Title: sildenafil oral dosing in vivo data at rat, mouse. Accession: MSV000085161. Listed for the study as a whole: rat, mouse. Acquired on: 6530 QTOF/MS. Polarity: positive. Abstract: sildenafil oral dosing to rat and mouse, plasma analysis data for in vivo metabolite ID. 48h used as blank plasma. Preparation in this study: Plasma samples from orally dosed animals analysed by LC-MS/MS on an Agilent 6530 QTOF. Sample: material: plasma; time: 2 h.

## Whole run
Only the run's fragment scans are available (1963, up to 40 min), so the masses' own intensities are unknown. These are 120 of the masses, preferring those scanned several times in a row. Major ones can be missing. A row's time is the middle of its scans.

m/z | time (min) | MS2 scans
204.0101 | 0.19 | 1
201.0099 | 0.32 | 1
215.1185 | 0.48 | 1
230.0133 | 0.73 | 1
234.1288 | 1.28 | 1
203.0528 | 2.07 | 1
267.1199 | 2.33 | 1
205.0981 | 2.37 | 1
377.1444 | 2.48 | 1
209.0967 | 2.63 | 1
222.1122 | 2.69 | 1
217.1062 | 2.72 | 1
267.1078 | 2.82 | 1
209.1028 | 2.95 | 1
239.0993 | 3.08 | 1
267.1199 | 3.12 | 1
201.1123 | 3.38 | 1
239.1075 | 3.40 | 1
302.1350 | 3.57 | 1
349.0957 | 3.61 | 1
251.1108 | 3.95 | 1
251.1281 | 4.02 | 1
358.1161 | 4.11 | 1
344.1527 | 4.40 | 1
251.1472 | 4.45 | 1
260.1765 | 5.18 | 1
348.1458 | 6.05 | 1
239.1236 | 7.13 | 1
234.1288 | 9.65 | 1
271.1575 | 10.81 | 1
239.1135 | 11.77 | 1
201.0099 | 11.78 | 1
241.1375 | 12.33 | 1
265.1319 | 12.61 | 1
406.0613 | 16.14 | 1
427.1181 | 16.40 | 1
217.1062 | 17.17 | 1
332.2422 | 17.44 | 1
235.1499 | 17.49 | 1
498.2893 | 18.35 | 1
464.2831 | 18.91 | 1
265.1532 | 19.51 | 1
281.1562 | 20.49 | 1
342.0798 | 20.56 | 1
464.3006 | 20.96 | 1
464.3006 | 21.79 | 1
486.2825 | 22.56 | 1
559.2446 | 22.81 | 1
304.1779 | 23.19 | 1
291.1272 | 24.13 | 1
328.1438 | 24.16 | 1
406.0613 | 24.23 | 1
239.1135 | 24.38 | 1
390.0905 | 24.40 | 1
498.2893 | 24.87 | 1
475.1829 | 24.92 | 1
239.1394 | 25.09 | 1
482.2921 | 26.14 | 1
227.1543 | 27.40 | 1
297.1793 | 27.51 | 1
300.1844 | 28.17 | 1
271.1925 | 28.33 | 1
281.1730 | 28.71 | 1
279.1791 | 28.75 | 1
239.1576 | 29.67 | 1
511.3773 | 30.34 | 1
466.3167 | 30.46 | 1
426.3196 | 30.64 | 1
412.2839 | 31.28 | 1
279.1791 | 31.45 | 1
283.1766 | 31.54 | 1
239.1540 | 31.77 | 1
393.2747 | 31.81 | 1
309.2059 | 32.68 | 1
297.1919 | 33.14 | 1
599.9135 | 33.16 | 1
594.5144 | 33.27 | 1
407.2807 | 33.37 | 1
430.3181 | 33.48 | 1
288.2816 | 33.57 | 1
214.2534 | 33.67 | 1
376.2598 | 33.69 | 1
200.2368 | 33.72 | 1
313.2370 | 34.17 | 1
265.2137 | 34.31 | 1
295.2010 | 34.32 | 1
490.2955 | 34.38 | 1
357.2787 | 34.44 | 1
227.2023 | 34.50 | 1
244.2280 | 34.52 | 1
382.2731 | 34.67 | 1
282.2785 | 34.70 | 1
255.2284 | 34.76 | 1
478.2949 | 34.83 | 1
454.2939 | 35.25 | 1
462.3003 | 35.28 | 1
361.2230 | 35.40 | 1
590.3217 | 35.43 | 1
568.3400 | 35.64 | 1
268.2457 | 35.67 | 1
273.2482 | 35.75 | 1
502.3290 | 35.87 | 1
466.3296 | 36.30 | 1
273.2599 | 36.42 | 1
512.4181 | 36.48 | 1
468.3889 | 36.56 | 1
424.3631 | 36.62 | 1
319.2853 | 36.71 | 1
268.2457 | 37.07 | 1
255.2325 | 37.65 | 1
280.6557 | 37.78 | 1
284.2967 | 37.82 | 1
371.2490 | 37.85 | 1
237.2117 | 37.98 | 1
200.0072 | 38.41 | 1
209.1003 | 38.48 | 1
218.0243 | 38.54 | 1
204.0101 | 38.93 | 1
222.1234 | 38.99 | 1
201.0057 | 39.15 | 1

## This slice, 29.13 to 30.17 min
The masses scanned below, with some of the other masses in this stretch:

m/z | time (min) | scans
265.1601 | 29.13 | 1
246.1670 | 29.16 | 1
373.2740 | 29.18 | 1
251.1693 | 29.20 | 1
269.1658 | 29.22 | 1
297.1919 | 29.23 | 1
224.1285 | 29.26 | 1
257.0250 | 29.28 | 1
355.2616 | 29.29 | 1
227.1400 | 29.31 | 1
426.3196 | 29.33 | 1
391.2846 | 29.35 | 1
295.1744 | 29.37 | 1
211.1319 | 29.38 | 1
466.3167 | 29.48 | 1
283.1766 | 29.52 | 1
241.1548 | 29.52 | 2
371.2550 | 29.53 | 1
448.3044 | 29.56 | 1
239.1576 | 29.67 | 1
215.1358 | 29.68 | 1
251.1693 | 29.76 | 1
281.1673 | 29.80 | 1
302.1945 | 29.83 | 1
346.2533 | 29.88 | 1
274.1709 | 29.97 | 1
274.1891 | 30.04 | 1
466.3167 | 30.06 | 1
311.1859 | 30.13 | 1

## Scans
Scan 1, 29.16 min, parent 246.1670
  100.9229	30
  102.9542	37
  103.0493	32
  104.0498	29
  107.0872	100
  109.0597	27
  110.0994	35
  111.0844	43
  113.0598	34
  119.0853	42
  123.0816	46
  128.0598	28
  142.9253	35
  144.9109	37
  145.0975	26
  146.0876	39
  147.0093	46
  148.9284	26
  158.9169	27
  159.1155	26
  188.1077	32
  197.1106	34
No formula scored well. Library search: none.

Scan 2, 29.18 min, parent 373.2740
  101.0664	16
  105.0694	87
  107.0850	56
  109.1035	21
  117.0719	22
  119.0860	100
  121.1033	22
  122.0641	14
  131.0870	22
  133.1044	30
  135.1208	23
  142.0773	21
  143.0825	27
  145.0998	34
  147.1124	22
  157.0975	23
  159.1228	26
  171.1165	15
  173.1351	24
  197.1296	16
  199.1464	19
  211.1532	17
Composition C24H37O3+; not identified further. Much of the strong signal is not assigned to this ion.

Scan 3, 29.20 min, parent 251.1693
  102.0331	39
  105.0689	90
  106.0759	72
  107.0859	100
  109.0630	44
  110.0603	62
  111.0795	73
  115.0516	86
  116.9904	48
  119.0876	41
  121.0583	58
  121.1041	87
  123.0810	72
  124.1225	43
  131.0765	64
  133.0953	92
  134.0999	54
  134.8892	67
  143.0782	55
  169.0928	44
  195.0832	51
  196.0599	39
No formula scored well. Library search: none.

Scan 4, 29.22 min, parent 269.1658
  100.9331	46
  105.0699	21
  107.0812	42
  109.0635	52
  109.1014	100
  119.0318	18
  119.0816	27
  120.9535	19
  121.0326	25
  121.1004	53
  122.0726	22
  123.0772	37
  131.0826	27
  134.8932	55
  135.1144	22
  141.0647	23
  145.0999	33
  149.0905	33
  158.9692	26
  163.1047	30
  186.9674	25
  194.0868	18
Ion formula probably C17H21N2O+. Much of the strong signal is not assigned to this ion.

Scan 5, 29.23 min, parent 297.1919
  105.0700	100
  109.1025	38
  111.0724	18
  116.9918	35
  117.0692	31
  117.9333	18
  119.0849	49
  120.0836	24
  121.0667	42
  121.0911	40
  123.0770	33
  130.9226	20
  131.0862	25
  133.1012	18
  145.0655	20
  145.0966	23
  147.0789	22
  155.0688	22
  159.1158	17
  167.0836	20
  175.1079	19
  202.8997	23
By mass alone: 145.0966 C6H13N2O2+, 133.1012 C10H13+, 119.0849 C9H11+, 117.0692 C9H9+, 105.0700 C8H9+. No formula scored well. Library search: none.

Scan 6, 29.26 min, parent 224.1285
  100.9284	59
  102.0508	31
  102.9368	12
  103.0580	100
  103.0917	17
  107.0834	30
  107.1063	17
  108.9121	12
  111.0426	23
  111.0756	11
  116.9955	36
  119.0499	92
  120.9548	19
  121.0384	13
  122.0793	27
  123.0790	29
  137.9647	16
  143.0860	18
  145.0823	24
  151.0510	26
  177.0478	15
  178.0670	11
Ion formula probably C12H18NO3+. Much of the strong signal is not assigned to this ion.

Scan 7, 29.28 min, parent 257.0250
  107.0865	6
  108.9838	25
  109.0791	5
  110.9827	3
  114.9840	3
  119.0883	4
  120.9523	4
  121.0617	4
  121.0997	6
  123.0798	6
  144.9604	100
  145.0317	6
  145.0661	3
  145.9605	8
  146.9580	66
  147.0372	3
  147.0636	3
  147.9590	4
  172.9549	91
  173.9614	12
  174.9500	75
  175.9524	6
Reads as inorganic or metal-containing ion.

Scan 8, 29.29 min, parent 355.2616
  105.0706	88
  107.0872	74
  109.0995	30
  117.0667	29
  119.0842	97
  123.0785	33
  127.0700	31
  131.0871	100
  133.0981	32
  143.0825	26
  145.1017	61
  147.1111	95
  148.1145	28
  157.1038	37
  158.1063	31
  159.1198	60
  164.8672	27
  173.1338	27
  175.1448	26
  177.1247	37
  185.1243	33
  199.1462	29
Ion formula probably C24H35O2+. A better scan would help confirm this. Much of the strong signal is not assigned to this ion.

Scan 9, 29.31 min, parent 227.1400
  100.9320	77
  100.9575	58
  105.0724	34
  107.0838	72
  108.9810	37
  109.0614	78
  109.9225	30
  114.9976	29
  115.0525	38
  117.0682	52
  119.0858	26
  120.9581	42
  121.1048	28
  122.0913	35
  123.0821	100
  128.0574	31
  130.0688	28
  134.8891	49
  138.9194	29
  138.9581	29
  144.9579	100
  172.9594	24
By mass alone: 119.0858 C9H11+. No formula scored well. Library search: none.

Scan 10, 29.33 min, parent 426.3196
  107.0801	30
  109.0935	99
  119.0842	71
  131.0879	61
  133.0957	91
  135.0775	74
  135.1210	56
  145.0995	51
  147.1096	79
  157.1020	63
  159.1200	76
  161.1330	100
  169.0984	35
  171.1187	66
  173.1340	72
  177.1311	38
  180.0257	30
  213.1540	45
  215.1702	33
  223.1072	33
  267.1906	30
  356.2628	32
Ion formula probably C24H44NO5+. A better scan would help confirm this. Much of the strong signal is not assigned to this ion.

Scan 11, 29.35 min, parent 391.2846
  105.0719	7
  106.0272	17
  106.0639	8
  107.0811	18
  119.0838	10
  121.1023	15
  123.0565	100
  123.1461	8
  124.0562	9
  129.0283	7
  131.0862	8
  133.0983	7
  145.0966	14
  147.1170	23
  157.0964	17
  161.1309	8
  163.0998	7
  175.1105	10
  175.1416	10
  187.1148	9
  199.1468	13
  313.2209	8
Likely formula C24H38O4 ([M+H]+, ion C24H39O4+). Much of the strong signal is not assigned to this ion.

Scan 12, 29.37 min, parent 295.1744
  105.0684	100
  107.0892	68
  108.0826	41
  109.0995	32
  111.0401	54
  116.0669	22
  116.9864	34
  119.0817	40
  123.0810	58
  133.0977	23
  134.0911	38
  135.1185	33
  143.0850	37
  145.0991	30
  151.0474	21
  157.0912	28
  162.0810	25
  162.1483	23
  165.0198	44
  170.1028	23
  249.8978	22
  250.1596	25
By mass alone: 162.1483 C8H20NO2+. No formula scored well. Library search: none.

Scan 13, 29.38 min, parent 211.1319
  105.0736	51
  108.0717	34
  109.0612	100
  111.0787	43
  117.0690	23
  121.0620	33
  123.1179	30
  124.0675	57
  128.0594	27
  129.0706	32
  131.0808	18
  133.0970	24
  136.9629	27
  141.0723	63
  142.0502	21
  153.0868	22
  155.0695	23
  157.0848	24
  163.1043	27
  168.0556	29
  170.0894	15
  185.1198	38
Neutral losses: C4H8 to 155.0695. No formula scored well. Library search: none.

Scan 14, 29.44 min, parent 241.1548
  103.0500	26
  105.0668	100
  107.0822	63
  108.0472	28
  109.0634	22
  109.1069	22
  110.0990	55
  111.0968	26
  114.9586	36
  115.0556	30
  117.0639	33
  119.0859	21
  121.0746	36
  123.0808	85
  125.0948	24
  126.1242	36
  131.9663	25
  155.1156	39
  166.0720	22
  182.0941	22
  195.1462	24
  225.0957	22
Ion formula probably C12H21N2O3+. Much of the strong signal is not assigned to this ion.

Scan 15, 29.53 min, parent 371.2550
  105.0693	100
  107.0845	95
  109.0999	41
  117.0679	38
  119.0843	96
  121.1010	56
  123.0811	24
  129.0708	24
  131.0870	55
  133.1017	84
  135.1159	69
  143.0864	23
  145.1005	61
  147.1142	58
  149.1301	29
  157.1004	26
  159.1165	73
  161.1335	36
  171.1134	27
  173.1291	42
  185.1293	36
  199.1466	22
By mass alone: 161.1335 C12H17+, 159.1165 C12H15+, 145.1005 C11H13+, 143.0864 C11H11+, 133.1017 C10H13+, 129.0708 C10H9+, 121.1010 C9H13+, 105.0693 C8H9+. No formula scored well. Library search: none.

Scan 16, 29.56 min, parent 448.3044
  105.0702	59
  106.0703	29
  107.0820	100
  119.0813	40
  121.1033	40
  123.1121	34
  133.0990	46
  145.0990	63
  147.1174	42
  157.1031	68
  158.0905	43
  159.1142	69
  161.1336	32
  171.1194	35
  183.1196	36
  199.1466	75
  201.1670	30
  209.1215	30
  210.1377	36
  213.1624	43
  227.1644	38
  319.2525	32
Ion formula probably C26H42NO5+. Much of the strong signal is not assigned to this ion.

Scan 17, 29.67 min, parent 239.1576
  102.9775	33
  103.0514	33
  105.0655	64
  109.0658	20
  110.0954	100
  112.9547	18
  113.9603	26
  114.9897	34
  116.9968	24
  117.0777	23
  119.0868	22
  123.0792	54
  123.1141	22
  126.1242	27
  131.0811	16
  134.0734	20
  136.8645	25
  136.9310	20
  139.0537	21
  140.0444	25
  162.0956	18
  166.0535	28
No formula scored well. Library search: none.

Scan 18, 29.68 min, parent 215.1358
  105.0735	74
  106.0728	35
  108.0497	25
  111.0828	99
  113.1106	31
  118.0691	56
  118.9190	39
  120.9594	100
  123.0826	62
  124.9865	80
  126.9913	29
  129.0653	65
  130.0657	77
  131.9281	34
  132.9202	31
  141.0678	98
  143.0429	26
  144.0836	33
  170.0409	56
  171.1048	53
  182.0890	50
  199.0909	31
No formula scored well. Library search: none.

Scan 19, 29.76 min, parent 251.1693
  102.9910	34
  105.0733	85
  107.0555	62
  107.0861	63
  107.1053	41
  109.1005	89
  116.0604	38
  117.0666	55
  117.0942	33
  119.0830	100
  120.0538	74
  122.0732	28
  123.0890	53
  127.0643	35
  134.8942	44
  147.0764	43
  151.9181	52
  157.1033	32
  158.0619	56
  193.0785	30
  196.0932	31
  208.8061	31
No formula scored well. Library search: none.

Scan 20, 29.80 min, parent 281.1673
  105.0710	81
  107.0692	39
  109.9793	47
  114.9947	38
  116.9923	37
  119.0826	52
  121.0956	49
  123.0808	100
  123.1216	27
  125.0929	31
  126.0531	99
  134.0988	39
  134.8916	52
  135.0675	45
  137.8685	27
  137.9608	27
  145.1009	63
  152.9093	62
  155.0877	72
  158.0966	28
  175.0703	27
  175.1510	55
By mass alone: 145.1009 C11H13+, 105.0710 C8H9+. No formula scored well. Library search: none.

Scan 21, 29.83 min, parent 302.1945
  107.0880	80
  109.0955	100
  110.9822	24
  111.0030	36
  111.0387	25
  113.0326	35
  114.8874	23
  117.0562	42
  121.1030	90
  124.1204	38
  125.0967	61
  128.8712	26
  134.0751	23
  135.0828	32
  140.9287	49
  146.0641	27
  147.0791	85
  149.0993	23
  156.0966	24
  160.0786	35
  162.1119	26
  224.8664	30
No formula scored well. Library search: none.

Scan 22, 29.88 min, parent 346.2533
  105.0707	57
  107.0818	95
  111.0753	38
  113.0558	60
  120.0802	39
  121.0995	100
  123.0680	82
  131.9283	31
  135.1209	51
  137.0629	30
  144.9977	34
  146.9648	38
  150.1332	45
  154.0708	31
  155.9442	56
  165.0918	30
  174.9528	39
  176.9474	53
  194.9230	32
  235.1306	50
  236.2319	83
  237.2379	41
By mass alone: 120.0802 C8H10N+, 105.0707 C8H9+. No formula scored well. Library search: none.

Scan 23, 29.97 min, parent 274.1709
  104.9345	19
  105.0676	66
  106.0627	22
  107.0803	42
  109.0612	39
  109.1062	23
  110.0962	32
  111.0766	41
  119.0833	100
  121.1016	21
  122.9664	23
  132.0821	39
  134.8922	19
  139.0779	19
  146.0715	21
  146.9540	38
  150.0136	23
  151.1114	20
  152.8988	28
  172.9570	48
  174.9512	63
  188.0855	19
No formula scored well. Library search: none.

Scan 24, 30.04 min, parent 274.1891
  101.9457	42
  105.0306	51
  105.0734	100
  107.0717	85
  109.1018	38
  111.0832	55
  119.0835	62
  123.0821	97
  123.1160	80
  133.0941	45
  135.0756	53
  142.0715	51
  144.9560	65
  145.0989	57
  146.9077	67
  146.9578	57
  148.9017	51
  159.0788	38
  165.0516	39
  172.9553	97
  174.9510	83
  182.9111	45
By mass alone: 109.1018 C8H13+. No formula scored well. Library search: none.

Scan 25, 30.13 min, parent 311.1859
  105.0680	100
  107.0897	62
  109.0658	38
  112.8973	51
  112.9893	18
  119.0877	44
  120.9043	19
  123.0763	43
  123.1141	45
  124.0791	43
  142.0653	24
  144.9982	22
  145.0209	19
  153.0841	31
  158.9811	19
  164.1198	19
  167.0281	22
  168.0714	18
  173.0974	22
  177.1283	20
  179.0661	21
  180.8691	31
Ion formula probably C17H27O5+. Much of the strong signal is not assigned to this ion.

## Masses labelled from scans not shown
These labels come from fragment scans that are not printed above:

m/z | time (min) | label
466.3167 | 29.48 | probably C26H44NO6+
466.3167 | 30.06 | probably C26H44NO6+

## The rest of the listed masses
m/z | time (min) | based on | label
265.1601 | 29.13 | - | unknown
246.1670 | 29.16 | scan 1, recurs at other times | unknown (perhaps background, or a peak's tail)
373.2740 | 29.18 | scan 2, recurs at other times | probably C24H37O3+ (the spectrum may be mixed) (perhaps background, or a peak's tail)
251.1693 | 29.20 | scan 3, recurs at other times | unknown (perhaps background, or a peak's tail)
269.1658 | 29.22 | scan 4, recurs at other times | tentatively C17H21N2O+ (the spectrum may be mixed) (perhaps background, or a peak's tail)
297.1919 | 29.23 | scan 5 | unknown
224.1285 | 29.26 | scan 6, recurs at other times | tentatively C12H18NO3+ (the spectrum may be mixed) (perhaps background, or a peak's tail)
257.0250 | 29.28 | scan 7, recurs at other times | probably an inorganic or metal-containing ion (perhaps background, or a peak's tail)
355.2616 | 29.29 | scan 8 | tentatively C24H35O2+ (the spectrum may be mixed)
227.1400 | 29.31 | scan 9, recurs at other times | unknown (perhaps background, or a peak's tail)
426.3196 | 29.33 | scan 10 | tentatively C24H44NO5+ (the spectrum may be mixed)
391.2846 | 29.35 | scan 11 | probably C24H38O4 [M+H]+ (the spectrum may be mixed)
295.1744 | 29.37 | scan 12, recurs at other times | unknown (perhaps background, or a peak's tail)
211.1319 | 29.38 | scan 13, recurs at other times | unknown (perhaps background, or a peak's tail)
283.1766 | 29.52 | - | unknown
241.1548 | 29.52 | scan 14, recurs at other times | tentatively C12H21N2O3+ (the spectrum may be mixed) (perhaps background, or a peak's tail)
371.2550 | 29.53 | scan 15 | unknown
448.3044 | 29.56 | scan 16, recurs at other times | tentatively C26H42NO5+ (the spectrum may be mixed) (perhaps background, or a peak's tail)
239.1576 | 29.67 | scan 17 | unknown
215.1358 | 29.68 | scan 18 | unknown
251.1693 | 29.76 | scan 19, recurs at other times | unknown (perhaps background, or a peak's tail)
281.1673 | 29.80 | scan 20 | unknown
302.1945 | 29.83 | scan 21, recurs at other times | unknown (perhaps background, or a peak's tail)
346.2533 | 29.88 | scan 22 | unknown
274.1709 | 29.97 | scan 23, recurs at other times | unknown (perhaps background, or a peak's tail)
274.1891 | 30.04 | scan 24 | unknown
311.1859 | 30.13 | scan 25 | tentatively C17H27O5+ (the spectrum may be mixed)